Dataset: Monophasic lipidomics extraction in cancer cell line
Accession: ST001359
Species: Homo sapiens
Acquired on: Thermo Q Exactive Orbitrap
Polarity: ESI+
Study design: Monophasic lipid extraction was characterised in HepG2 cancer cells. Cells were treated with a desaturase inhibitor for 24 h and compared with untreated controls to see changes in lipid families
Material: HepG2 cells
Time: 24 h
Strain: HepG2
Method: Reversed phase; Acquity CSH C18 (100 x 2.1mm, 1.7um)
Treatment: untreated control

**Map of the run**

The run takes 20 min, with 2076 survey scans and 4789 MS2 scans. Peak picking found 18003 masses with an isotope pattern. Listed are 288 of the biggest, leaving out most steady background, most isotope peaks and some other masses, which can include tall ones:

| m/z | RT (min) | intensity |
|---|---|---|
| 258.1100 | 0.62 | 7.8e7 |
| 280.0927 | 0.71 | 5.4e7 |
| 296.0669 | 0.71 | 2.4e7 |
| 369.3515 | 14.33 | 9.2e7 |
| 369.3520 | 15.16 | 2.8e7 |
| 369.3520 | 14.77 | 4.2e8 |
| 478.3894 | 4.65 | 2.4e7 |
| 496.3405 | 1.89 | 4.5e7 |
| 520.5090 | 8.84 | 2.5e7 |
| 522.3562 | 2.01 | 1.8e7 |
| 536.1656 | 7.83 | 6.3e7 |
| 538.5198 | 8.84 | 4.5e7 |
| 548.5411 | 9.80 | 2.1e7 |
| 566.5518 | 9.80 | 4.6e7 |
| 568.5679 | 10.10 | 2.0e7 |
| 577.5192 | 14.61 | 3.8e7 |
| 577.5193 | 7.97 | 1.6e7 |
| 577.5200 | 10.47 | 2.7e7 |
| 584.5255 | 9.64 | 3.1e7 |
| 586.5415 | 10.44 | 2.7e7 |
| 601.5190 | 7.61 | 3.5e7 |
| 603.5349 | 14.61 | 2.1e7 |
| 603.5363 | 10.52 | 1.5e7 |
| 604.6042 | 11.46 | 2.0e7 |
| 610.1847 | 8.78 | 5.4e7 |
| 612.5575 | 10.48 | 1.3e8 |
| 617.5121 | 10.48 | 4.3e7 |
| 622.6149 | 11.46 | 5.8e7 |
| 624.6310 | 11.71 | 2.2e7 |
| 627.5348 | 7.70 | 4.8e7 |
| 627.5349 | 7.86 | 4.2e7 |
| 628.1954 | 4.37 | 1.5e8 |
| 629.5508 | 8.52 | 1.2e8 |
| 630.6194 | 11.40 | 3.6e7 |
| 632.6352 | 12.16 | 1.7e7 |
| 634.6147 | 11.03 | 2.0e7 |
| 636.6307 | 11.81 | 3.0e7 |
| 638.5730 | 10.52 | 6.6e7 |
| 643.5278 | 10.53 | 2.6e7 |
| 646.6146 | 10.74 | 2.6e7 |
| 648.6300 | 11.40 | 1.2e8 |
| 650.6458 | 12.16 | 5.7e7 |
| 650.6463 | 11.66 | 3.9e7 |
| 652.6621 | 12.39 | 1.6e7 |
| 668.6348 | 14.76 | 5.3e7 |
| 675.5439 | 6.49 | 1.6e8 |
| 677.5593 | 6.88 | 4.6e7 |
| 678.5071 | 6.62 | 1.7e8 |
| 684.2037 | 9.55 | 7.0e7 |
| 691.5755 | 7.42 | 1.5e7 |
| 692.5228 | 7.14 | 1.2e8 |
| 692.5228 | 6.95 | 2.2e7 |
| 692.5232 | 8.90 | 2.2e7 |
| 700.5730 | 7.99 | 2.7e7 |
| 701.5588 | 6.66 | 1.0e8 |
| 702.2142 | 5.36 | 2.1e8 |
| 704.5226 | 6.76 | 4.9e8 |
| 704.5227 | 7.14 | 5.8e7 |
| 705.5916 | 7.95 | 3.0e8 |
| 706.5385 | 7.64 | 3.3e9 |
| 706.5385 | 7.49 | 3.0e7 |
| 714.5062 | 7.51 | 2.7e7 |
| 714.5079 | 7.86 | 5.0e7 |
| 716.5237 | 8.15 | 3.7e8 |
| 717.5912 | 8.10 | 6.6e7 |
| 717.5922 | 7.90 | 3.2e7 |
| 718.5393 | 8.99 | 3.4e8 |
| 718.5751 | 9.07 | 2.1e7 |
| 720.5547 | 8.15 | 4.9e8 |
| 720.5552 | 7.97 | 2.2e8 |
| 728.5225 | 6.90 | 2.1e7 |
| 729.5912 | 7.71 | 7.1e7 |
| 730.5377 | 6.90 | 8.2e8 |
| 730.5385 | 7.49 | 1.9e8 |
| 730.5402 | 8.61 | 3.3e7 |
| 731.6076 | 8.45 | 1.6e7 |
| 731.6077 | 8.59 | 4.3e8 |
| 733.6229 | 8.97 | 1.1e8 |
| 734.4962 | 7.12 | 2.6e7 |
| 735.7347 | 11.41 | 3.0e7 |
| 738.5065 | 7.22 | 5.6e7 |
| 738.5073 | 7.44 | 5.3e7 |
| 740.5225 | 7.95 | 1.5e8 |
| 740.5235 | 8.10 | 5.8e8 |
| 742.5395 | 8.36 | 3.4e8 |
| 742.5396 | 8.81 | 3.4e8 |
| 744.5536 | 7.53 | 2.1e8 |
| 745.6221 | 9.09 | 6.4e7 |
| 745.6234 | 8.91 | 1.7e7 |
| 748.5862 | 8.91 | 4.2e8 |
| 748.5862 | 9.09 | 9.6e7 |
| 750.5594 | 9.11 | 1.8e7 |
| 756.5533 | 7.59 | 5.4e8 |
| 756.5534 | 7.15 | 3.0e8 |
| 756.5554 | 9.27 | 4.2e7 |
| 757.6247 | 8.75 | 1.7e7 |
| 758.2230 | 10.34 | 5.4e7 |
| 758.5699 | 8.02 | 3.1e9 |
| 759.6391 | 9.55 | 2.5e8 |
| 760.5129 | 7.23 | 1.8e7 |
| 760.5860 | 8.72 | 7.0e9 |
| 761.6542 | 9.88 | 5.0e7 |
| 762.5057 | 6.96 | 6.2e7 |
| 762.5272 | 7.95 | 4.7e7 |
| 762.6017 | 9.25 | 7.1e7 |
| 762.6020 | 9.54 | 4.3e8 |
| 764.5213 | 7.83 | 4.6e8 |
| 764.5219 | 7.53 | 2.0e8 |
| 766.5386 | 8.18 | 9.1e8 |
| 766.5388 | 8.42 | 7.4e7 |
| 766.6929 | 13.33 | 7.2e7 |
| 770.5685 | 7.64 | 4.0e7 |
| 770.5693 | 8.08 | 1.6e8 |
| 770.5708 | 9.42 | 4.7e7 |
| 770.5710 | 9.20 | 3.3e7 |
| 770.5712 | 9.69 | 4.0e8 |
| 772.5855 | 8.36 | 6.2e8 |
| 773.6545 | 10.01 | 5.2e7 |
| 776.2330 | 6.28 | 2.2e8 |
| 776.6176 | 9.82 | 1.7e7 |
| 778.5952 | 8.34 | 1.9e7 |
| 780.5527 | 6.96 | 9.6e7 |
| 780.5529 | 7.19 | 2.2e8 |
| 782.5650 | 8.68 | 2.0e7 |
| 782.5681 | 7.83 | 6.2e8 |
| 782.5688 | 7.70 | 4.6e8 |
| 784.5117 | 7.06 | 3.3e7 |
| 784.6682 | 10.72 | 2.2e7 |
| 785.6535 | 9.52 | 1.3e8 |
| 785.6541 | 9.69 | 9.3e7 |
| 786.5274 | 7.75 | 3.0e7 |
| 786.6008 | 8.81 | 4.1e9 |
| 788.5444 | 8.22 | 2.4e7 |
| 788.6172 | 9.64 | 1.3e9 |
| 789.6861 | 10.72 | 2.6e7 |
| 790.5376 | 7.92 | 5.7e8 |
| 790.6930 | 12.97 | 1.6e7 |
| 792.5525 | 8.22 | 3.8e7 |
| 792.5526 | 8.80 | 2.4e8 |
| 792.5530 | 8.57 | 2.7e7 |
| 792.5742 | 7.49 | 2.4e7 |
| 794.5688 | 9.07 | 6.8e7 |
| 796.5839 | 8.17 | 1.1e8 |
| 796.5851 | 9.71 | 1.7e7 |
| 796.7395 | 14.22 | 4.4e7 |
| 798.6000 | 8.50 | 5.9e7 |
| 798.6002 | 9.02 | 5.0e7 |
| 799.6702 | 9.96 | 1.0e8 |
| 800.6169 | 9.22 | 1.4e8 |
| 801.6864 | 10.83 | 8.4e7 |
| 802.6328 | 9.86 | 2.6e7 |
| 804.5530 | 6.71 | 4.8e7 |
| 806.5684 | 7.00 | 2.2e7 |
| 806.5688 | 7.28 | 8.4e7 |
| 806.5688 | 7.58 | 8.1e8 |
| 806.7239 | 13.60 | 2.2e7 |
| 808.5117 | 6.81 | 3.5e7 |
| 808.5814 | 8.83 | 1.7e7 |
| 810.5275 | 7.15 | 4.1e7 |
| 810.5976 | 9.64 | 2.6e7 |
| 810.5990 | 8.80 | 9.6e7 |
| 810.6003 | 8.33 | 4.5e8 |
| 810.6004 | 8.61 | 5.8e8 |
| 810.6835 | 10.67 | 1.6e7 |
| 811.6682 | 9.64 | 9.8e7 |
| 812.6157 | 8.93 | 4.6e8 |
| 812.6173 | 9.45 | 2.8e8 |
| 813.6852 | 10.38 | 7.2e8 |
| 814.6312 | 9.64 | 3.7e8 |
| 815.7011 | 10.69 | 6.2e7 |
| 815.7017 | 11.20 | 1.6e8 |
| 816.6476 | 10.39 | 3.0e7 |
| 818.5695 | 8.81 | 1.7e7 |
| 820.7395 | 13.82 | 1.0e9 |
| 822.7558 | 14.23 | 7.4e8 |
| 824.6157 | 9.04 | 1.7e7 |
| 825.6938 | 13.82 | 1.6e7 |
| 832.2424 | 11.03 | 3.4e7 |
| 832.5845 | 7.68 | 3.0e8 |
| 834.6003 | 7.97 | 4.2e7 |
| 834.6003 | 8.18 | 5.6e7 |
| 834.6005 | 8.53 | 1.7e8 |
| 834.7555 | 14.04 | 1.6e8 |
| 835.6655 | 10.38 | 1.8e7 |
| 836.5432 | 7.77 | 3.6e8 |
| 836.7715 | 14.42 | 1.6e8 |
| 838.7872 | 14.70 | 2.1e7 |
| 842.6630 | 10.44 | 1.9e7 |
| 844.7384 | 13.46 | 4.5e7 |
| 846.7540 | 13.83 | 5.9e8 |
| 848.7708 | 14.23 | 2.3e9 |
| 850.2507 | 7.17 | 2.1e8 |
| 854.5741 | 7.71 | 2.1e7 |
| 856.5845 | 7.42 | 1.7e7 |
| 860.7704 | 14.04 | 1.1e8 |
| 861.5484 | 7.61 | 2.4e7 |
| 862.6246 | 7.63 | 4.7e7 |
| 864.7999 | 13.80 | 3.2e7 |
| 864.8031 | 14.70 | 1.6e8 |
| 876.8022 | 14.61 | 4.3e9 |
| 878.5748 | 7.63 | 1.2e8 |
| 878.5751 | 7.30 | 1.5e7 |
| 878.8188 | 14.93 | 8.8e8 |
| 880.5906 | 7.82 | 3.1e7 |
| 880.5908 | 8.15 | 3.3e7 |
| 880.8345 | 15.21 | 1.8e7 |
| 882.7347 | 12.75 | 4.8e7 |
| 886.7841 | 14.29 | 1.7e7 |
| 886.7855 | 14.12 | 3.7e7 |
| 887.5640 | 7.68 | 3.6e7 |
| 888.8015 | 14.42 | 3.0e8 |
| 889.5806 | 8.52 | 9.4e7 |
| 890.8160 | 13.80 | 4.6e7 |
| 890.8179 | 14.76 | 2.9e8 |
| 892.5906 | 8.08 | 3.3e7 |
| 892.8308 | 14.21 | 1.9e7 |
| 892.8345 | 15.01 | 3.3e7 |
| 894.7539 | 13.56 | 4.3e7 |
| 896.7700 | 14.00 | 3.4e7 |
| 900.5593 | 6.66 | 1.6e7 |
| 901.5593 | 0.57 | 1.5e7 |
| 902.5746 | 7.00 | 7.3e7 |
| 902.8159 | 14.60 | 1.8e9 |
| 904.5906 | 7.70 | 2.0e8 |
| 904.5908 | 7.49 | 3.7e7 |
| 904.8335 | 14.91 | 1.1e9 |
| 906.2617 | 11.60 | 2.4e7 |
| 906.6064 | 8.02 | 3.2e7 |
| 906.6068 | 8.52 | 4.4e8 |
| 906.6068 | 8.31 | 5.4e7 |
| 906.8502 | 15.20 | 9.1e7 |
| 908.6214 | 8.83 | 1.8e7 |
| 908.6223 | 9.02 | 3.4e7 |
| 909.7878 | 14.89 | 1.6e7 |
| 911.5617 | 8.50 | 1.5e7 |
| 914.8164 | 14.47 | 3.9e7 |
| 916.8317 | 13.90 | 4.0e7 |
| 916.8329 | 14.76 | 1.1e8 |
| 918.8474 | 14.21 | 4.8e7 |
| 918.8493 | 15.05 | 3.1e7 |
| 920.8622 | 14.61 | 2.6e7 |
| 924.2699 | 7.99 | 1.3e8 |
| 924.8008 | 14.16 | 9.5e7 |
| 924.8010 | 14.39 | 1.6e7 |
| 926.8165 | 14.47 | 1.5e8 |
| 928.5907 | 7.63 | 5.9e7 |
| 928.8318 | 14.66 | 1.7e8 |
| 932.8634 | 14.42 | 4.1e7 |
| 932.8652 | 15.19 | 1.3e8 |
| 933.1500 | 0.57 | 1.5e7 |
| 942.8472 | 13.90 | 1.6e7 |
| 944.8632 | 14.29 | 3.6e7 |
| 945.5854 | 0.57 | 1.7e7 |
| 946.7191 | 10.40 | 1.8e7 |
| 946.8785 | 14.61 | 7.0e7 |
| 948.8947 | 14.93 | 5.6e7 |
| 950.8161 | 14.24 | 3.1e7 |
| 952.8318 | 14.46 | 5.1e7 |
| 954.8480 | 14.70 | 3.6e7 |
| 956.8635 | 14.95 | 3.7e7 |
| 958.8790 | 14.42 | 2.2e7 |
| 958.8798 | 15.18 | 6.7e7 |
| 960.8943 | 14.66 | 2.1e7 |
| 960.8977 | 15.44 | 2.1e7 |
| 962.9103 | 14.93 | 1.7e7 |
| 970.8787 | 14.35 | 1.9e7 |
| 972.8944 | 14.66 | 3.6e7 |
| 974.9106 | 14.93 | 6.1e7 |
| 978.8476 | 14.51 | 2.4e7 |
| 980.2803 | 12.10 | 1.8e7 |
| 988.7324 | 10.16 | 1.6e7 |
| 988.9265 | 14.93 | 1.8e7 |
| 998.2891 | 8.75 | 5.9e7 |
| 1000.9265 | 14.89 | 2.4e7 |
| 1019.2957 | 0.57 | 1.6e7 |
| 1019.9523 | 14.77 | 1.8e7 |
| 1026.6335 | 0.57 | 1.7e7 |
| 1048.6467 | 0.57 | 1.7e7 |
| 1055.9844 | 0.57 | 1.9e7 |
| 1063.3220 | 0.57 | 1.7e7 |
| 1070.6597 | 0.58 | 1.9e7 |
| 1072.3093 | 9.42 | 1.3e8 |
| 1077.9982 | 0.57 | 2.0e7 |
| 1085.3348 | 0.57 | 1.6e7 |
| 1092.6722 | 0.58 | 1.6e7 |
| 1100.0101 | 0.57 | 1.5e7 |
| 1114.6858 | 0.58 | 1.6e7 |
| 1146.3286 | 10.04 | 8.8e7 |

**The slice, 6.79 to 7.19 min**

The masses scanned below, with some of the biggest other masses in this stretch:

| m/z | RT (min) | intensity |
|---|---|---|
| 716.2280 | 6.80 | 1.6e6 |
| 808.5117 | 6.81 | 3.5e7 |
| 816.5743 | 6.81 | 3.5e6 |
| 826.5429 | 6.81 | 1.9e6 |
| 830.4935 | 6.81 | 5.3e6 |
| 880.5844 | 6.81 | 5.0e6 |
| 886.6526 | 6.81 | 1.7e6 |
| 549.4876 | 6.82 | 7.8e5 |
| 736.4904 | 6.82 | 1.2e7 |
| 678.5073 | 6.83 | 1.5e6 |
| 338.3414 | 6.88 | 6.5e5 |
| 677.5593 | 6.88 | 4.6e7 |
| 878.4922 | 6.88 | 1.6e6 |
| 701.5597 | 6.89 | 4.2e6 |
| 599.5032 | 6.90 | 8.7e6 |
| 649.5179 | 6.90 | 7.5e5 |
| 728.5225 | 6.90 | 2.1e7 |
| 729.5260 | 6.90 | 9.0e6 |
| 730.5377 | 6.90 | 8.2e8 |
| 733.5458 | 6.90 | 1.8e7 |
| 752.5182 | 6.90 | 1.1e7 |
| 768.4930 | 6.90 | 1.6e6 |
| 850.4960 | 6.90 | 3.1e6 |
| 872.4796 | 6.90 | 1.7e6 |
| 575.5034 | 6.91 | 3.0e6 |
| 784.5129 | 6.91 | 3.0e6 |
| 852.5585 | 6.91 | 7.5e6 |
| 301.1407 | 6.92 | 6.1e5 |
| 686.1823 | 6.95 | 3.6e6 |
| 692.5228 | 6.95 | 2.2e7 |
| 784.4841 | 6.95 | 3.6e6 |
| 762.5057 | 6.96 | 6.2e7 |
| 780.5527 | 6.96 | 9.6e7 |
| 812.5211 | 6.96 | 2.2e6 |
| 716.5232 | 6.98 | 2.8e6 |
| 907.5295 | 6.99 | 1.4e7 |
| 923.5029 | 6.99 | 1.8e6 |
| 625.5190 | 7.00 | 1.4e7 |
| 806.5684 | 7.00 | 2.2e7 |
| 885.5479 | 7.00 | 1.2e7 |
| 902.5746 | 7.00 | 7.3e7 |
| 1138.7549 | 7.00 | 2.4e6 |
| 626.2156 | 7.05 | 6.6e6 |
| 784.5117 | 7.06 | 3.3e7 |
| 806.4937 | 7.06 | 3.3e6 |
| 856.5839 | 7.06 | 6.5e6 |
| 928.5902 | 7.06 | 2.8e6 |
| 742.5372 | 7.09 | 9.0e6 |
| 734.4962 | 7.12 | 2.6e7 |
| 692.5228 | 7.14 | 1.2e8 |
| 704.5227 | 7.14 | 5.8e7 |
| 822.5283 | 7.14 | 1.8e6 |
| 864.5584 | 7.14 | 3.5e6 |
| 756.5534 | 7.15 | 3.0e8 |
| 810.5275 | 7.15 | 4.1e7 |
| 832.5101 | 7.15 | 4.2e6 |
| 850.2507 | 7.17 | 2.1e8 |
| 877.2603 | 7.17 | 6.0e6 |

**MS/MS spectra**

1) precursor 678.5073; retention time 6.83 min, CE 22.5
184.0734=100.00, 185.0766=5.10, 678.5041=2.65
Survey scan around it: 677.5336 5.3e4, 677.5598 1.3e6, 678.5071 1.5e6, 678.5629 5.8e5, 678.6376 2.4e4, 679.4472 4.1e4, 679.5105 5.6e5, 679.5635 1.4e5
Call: [M+H]+ of PC 28:0, C36H72NO8P. (p = 1.00).
Peak assignments:
  678.5041 precursor
  184.0734 C5H15NO4P+

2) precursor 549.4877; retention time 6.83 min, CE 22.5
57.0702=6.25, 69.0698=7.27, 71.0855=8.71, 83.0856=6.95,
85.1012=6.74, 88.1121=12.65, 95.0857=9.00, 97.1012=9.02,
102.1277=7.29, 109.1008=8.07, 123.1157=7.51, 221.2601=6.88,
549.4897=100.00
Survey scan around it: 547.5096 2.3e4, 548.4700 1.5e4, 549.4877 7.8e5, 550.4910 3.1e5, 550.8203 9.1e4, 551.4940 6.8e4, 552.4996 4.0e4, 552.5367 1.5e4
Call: Best ion formula, uncertain: C35H65O4+. A better scan would help confirm this. (p = 0.74).
Peak assignments:
  549.4897 precursor
  109.1008 C8H13+
  97.1012 C7H13+
  95.0857 C7H11+
  85.1012 C6H13+
  83.0856 C6H11+
  71.0855 C5H11+
  69.0698 C5H9+
  57.0702 C4H9+

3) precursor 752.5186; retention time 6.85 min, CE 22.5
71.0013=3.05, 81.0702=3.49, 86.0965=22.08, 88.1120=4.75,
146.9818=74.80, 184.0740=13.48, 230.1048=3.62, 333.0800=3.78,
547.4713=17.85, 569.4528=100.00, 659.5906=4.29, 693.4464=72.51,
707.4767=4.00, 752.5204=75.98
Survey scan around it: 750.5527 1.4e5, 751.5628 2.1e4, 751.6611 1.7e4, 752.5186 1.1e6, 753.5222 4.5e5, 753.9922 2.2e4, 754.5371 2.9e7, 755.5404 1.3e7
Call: C40H76NNaO8P+; most likely C40H76NO8P as [M+Na]+. No structure assigned. (p = 0.96).
Peak assignments:
  752.5204 precursor
  693.4464 C37H67NaO8P+
  146.9818 C2H5NaO4P+
  88.1120 C5H14N+
  86.0965 C5H12N+

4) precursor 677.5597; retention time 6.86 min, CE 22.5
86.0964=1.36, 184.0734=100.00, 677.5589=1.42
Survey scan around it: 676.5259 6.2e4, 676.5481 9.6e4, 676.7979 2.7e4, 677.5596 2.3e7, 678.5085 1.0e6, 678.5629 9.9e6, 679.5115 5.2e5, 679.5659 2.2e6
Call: Probably SM 32:0;O2, C37H77N2O6P, as [M+H]+. (p = 0.88).
Peak assignments:
  677.5589 precursor
  184.0734 C5H15NO4P+

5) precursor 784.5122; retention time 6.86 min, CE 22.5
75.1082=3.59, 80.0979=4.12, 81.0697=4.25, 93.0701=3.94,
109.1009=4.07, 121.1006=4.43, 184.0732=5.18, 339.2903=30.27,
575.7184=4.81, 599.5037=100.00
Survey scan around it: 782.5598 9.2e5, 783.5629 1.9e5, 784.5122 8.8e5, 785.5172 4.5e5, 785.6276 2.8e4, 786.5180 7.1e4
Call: Level 3: PS 36:4 | C42H74NO10P | [M+H]+. Sum composition; the individual chains are not resolved.
Peak assignments:
  599.5037 C39H67O4+
  339.2903 C21H39O3+
  121.1006 C9H13+
  109.1009 C8H13+
  81.0697 C6H9+

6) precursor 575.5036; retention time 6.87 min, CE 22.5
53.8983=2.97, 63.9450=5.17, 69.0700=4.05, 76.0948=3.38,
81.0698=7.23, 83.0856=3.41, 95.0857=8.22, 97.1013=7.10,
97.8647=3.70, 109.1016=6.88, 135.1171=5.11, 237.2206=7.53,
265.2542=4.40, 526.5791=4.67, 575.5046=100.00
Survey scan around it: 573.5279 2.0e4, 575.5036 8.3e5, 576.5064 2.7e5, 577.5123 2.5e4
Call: Best ion formula, uncertain: C37H67O4+. (p = 0.66).
Chance of each structure:
  CCCCCCCCCCCC1CCC(C2CCC(CCCCCCCCCCCCCC3=CC(C)OC3=O)O2)O1 as [M+H]+, p=0.13
  reticulation-1, CCCCCCCCCCCCC(O)C1CCC(C(O)CCCCCCCCCCCCCCC2=CC(C)OC2=O)O1 as [M+H-H2O]+, p=0.03
  something else, p=0.84
Peak assignments:
  575.5046 precursor
  265.2542 C18H33O+
  237.2206 C16H29O+
  135.1171 C10H15+
  109.1016 C8H13+
  97.1013 C7H13+
  95.0857 C7H11+
  83.0856 C6H11+
  81.0698 C6H9+
  69.0700 C5H9+

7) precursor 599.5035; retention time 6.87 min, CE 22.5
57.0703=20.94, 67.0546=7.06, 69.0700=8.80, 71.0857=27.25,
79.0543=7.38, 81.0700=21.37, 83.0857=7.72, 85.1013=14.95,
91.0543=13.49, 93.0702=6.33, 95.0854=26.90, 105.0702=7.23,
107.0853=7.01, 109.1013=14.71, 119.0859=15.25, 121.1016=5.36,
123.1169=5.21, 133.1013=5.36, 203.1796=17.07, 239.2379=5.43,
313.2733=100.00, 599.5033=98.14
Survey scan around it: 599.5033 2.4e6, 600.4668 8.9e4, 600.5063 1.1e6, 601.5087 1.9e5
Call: Best ion formula, uncertain: C39H67O4+.
Peak assignments:
  599.5033 precursor
  313.2733 C19H37O3+
  239.2379 C16H31O+
  203.1796 C15H23+
  133.1013 C10H13+
  123.1169 C9H15+
  121.1016 C9H13+
  119.0859 C9H11+
  109.1013 C8H13+
  107.0853 C8H11+
  105.0702 C8H9+
  95.0854 C7H11+
  93.0702 C7H9+
  91.0543 C7H7+
  85.1013 C6H13+
  83.0857 C6H11+
  81.0700 C6H9+
  79.0543 C6H7+
  71.0857 C5H11+
  69.0700 C5H9+
  67.0546 C5H7+
  57.0703 C4H9+

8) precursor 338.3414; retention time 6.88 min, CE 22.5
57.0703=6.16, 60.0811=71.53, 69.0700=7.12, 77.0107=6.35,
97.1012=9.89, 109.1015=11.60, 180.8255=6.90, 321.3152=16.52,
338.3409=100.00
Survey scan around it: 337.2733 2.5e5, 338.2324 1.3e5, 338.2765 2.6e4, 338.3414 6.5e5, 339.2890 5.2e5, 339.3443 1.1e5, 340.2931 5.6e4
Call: Composition C22H44NO+; not identified further. (p = 1.00).
Peak assignments:
  338.3409 precursor
  321.3152 C22H41O+
  109.1015 C8H13+
  97.1012 C7H13+
  69.0700 C5H9+
  60.0811 C3H10N+
  57.0703 C4H9+

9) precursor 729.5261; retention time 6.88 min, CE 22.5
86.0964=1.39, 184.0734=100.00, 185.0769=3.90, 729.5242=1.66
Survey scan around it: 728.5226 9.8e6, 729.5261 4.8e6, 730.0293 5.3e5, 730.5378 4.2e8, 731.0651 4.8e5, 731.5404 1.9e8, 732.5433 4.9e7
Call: Probably PC 32:3, C40H74NO8P, as [M+H]+. What was isolated is the M+1 isotope of that ion. (p = 0.77)

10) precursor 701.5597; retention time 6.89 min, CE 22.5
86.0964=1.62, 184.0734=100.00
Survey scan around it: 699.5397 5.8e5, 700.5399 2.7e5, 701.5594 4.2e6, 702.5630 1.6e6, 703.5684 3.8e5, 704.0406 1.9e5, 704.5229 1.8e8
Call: [M+H]+ of SM 34:2;O2, C39H77N2O6P. (p = 0.99).
Peak assignments:
  184.0734 C5H15NO4P+

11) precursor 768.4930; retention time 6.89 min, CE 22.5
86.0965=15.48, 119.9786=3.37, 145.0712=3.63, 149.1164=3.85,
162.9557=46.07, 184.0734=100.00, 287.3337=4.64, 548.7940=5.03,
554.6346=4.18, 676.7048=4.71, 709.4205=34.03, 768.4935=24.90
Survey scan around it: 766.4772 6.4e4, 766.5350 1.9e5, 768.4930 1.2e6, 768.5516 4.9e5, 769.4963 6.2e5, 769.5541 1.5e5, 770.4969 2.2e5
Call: Comes out with scan 3, and the two masses fit one molecule, C40H76NO8P, as [M+Na]+ there and [M+K]+ here. Going by this scan only: Mass differences fit C3H9N to 709.4205. Small ions: 86.0965 C5H12N+.

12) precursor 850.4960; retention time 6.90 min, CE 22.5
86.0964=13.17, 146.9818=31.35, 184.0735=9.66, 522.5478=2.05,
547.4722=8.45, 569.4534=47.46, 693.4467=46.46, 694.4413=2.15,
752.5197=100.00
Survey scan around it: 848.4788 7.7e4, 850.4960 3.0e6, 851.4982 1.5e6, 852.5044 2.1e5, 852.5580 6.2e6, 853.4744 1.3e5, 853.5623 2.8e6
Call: Mass differences fit H3PO4 to 752.5197. Small ions: 86.0964 C5H12N+.

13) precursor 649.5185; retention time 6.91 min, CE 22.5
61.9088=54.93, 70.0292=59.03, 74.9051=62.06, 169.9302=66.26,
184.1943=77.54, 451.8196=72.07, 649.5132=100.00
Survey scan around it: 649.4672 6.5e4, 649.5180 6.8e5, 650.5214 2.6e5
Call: Likely inorganic or metal-containing ion. (p = 0.65)

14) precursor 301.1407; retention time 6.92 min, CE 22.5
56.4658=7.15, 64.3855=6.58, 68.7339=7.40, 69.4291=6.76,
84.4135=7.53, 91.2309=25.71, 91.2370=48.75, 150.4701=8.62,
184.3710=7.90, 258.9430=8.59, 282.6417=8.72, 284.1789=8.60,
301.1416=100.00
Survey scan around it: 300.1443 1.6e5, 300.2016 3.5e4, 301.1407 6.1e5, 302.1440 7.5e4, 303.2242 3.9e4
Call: Composition C16H22NaO4+; not identified further. Another ion of the same compound would help confirm this.

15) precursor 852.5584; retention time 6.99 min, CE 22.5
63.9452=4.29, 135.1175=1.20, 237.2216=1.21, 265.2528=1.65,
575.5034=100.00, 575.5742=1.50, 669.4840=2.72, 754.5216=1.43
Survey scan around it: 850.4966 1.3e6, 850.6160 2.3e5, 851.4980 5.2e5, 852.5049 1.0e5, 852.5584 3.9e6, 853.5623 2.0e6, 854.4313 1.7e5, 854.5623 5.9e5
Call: C43H83NO13P+; most likely C43H79O13P as [M+NH4]+. No structure assigned. (p = 0.94).
Peak assignments:
  575.5034 C37H67O4+

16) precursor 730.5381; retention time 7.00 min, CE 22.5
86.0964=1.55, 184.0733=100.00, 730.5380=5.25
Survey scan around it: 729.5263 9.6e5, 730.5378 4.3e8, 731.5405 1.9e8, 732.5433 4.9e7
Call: Appears at about the same time as scan 3, and the two masses fit one molecule, C40H76NO8P, as [M+Na]+ there and [M+H]+ here. So this ion is probably C40H77NO8P+.
Peak assignments:
  730.5380 precursor
  184.0733 C5H15NO4P+

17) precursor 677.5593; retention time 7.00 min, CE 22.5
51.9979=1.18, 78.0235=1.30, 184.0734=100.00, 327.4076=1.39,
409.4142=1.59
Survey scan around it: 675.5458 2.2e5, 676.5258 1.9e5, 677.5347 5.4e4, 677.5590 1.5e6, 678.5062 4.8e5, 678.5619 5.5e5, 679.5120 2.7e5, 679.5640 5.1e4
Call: sphingomyelin; SM 32:0;O2; C37H77N2O6P; [M+H]+. Sum composition; the individual chains are not resolved.
Peak assignments:
  184.0734 C5H15NO4P+

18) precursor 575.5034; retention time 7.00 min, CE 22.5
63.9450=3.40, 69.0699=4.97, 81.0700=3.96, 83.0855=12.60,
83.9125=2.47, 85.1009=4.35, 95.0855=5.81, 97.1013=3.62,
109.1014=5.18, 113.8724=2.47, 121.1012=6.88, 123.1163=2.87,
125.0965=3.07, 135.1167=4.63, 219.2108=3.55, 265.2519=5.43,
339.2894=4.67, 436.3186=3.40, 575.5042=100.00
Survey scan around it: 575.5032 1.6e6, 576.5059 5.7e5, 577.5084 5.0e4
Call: Best ion formula, uncertain: C37H67O4+.
Peak assignments:
  575.5042 precursor
  339.2894 C21H39O3+
  265.2519 C18H33O+
  219.2108 C16H27+
  135.1167 C10H15+
  125.0965 C8H13O+
  123.1163 C9H15+
  121.1012 C9H13+
  109.1014 C8H13+
  97.1013 C7H13+
  95.0855 C7H11+
  85.1009 C6H13+
  83.0855 C6H11+
  81.0700 C6H9+
  69.0699 C5H9+

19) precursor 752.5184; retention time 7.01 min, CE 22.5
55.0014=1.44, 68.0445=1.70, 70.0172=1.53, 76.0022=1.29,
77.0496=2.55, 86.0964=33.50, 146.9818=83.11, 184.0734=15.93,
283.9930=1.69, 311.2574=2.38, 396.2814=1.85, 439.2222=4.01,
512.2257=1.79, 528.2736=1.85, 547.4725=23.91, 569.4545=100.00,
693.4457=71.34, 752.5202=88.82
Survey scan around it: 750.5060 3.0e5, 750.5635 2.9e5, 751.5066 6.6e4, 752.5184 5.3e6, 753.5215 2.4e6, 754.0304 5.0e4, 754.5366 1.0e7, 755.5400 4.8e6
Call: C40H76NNaO8P+; most likely C40H76NO8P as [M+Na]+. No structure assigned. (p = 0.96).
Peak assignments:
  752.5202 precursor
  693.4457 C37H67NaO8P+
  439.2222 C21H37NaO6P+
  146.9818 C2H5NaO4P+
  86.0964 C5H12N+

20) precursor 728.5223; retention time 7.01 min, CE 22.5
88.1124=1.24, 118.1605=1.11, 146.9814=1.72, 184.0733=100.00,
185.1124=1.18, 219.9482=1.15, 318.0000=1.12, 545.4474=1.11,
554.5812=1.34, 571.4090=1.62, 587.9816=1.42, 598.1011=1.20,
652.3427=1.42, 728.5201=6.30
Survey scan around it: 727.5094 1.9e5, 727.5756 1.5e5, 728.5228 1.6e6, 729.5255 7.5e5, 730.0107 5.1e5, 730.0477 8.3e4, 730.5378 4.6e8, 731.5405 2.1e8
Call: Level 3: PC 32:3 | C40H74NO8P | [M+H]+. Only the total of carbons and double bonds is known.
Peak assignments:
  728.5201 precursor
  184.0733 C5H15NO4P+

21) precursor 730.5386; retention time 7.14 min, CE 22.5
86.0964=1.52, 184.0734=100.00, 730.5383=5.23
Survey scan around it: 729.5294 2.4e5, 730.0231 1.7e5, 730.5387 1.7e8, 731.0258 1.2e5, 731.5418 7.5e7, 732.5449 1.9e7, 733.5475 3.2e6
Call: This mass peaks at the same time as that of scan 3, and the two masses fit one molecule, C40H76NO8P, as [M+Na]+ there and [M+H]+ here. So this ion is probably C40H77NO8P+.
Peak assignments:
  730.5383 precursor
  184.0734 C5H15NO4P+

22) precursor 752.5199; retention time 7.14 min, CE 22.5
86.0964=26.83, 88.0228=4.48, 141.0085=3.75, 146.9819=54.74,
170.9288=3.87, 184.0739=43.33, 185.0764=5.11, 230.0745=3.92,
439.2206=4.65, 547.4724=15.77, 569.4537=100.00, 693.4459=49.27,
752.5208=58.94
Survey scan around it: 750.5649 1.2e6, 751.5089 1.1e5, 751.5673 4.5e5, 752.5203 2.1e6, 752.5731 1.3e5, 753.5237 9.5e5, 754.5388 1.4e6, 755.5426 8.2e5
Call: C40H76NNaO8P+; most likely C40H76NO8P as [M+Na]+. No structure assigned. (p = 0.95).
Peak assignments:
  752.5208 precursor
  693.4459 C37H67NaO8P+
  439.2206 C21H37NaO6P+
  146.9819 C2H5NaO4P+
  86.0964 C5H12N+

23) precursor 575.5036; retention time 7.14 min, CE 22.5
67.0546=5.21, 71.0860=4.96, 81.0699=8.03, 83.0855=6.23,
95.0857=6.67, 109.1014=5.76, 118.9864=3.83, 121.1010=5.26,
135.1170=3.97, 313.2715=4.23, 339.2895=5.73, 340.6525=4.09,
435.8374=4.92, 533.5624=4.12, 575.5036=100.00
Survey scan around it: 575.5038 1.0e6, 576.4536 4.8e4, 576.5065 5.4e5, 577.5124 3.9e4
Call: C37H67O4+; most likely C37H68O5 as [M+H-H2O]+. No structure assigned. A better scan would help confirm this. (p = 0.70).
Peak assignments:
  575.5036 precursor
  339.2895 C21H39O3+
  135.1170 C10H15+
  121.1010 C9H13+
  109.1014 C8H13+
  95.0857 C7H11+
  83.0855 C6H11+
  81.0699 C6H9+
  71.0860 C5H11+
  67.0546 C5H7+

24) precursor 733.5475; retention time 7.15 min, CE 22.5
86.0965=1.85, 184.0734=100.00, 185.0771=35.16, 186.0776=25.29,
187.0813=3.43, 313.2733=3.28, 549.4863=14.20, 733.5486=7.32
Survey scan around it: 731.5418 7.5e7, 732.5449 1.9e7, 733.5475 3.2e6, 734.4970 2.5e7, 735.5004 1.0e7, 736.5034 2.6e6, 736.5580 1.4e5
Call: Tentatively the lipid PC 29:0 (C37H74NO8P, [M+CH3CN+H]+). Another ion of the same compound would help confirm this. (p = 0.56).
Peak assignments:
  733.5486 precursor
  184.0734 C5H15NO4P+

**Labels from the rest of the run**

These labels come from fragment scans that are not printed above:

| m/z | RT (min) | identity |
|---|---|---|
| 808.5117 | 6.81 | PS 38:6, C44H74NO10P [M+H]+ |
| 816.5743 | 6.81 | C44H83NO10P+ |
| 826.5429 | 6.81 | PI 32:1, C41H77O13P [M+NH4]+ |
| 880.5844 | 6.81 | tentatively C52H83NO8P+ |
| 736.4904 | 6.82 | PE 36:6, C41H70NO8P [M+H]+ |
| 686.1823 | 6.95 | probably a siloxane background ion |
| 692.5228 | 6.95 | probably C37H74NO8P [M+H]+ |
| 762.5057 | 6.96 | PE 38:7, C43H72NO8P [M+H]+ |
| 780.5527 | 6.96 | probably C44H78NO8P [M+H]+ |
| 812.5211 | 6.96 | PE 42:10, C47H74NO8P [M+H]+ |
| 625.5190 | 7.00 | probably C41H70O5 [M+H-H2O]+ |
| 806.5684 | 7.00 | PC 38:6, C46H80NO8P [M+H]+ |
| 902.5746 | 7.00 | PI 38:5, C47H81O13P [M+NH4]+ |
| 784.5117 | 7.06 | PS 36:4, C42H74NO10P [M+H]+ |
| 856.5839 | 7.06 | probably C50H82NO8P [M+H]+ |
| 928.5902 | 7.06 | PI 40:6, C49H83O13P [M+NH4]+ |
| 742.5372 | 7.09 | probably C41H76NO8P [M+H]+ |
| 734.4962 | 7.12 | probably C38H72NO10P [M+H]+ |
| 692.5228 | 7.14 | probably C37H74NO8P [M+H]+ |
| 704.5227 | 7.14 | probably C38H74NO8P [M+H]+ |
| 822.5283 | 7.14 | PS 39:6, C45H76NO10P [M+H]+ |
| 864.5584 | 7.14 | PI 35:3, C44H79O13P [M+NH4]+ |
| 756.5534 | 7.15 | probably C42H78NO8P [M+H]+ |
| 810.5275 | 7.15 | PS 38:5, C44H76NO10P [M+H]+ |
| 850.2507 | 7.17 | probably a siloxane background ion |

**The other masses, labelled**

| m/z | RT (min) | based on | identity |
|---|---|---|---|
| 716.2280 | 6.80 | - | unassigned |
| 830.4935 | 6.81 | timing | probably [M+Na]+ of the molecule that gives 808.5117 (PS 38:6) |
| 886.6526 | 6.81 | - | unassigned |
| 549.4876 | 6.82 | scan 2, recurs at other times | tentatively C35H65O4+ (perhaps background, or a peak's tail) |
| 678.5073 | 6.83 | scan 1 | PC 28:0, C36H72NO8P [M+H]+ |
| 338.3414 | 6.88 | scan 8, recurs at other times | C22H44NO+ (perhaps background, or a peak's tail) |
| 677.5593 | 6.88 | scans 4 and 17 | likely SM 32:0;O2, C37H77N2O6P [M+H]+ |
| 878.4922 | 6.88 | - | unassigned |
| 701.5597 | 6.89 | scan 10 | SM 34:2;O2, C39H77N2O6P [M+H]+ |
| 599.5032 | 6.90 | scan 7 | tentatively C39H67O4+ |
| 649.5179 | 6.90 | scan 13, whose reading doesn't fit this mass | unassigned |
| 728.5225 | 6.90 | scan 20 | PC 32:3, C40H74NO8P [M+H]+ |
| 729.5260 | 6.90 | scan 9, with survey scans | probably an isotope peak of 728.5225 |
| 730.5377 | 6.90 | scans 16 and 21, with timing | probably [M+H]+ of the molecule that gives 752.5182 (C40H76NO8P) |
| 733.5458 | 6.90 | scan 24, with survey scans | probably an isotope peak of 730.5377, and not the ion that its scan alone suggests |
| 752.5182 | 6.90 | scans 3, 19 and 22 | probably C40H76NO8P [M+Na]+ |
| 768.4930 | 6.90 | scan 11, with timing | probably [M+K]+ of the molecule that gives 752.5182 (C40H76NO8P) |
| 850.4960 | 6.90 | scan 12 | unassigned |
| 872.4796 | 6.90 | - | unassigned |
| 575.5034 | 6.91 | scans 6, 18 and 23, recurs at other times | probably C37H68O5 [M+H-H2O]+ (perhaps background, or a peak's tail) |
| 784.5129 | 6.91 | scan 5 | PS 36:4, C42H74NO10P [M+H]+ |
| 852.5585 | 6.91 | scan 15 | probably C43H79O13P [M+NH4]+ |
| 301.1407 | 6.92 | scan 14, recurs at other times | probably C16H22NaO4+ (perhaps background, or a peak's tail) |
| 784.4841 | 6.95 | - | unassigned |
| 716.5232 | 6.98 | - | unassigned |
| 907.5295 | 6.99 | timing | probably [M+Na]+ of the molecule that gives 902.5746 (PI 38:5) |
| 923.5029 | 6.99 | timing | probably [M+K]+ of the molecule that gives 902.5746 (PI 38:5) |
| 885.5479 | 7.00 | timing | probably [M+H]+ of the molecule that gives 902.5746 (PI 38:5) |
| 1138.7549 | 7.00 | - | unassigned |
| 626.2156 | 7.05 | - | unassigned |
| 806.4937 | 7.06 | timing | probably [M+Na]+ of the molecule that gives 784.5117 (PS 36:4) |
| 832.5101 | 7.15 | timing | probably [M+Na]+ of the molecule that gives 810.5275 (PS 38:5) |
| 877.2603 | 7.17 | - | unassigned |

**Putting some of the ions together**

- At 6.81 min, 2 masses probably come from one molecule, PS 38:6 (C44H74NO10P): 808.5117 [M+H]+ and 830.4935 [M+Na]+.
- At 6.90 min, 3 masses probably come from one molecule, C40H76NO8P: 752.5182 [M+Na]+, 730.5377 [M+H]+ and 768.4930 [M+K]+.
- At 7.00 min, 4 masses probably come from one molecule, PI 38:5 (C47H81O13P): 902.5746 [M+NH4]+, 885.5479 [M+H]+, 907.5295 [M+Na]+ and 923.5029 [M+K]+.
- At 7.06 min, 2 masses probably come from one molecule, PS 36:4 (C42H74NO10P): 784.5117 [M+H]+ and 806.4937 [M+Na]+.
- At 7.15 min, 2 masses probably come from one molecule, PS 38:5 (C44H76NO10P): 810.5275 [M+H]+ and 832.5101 [M+Na]+.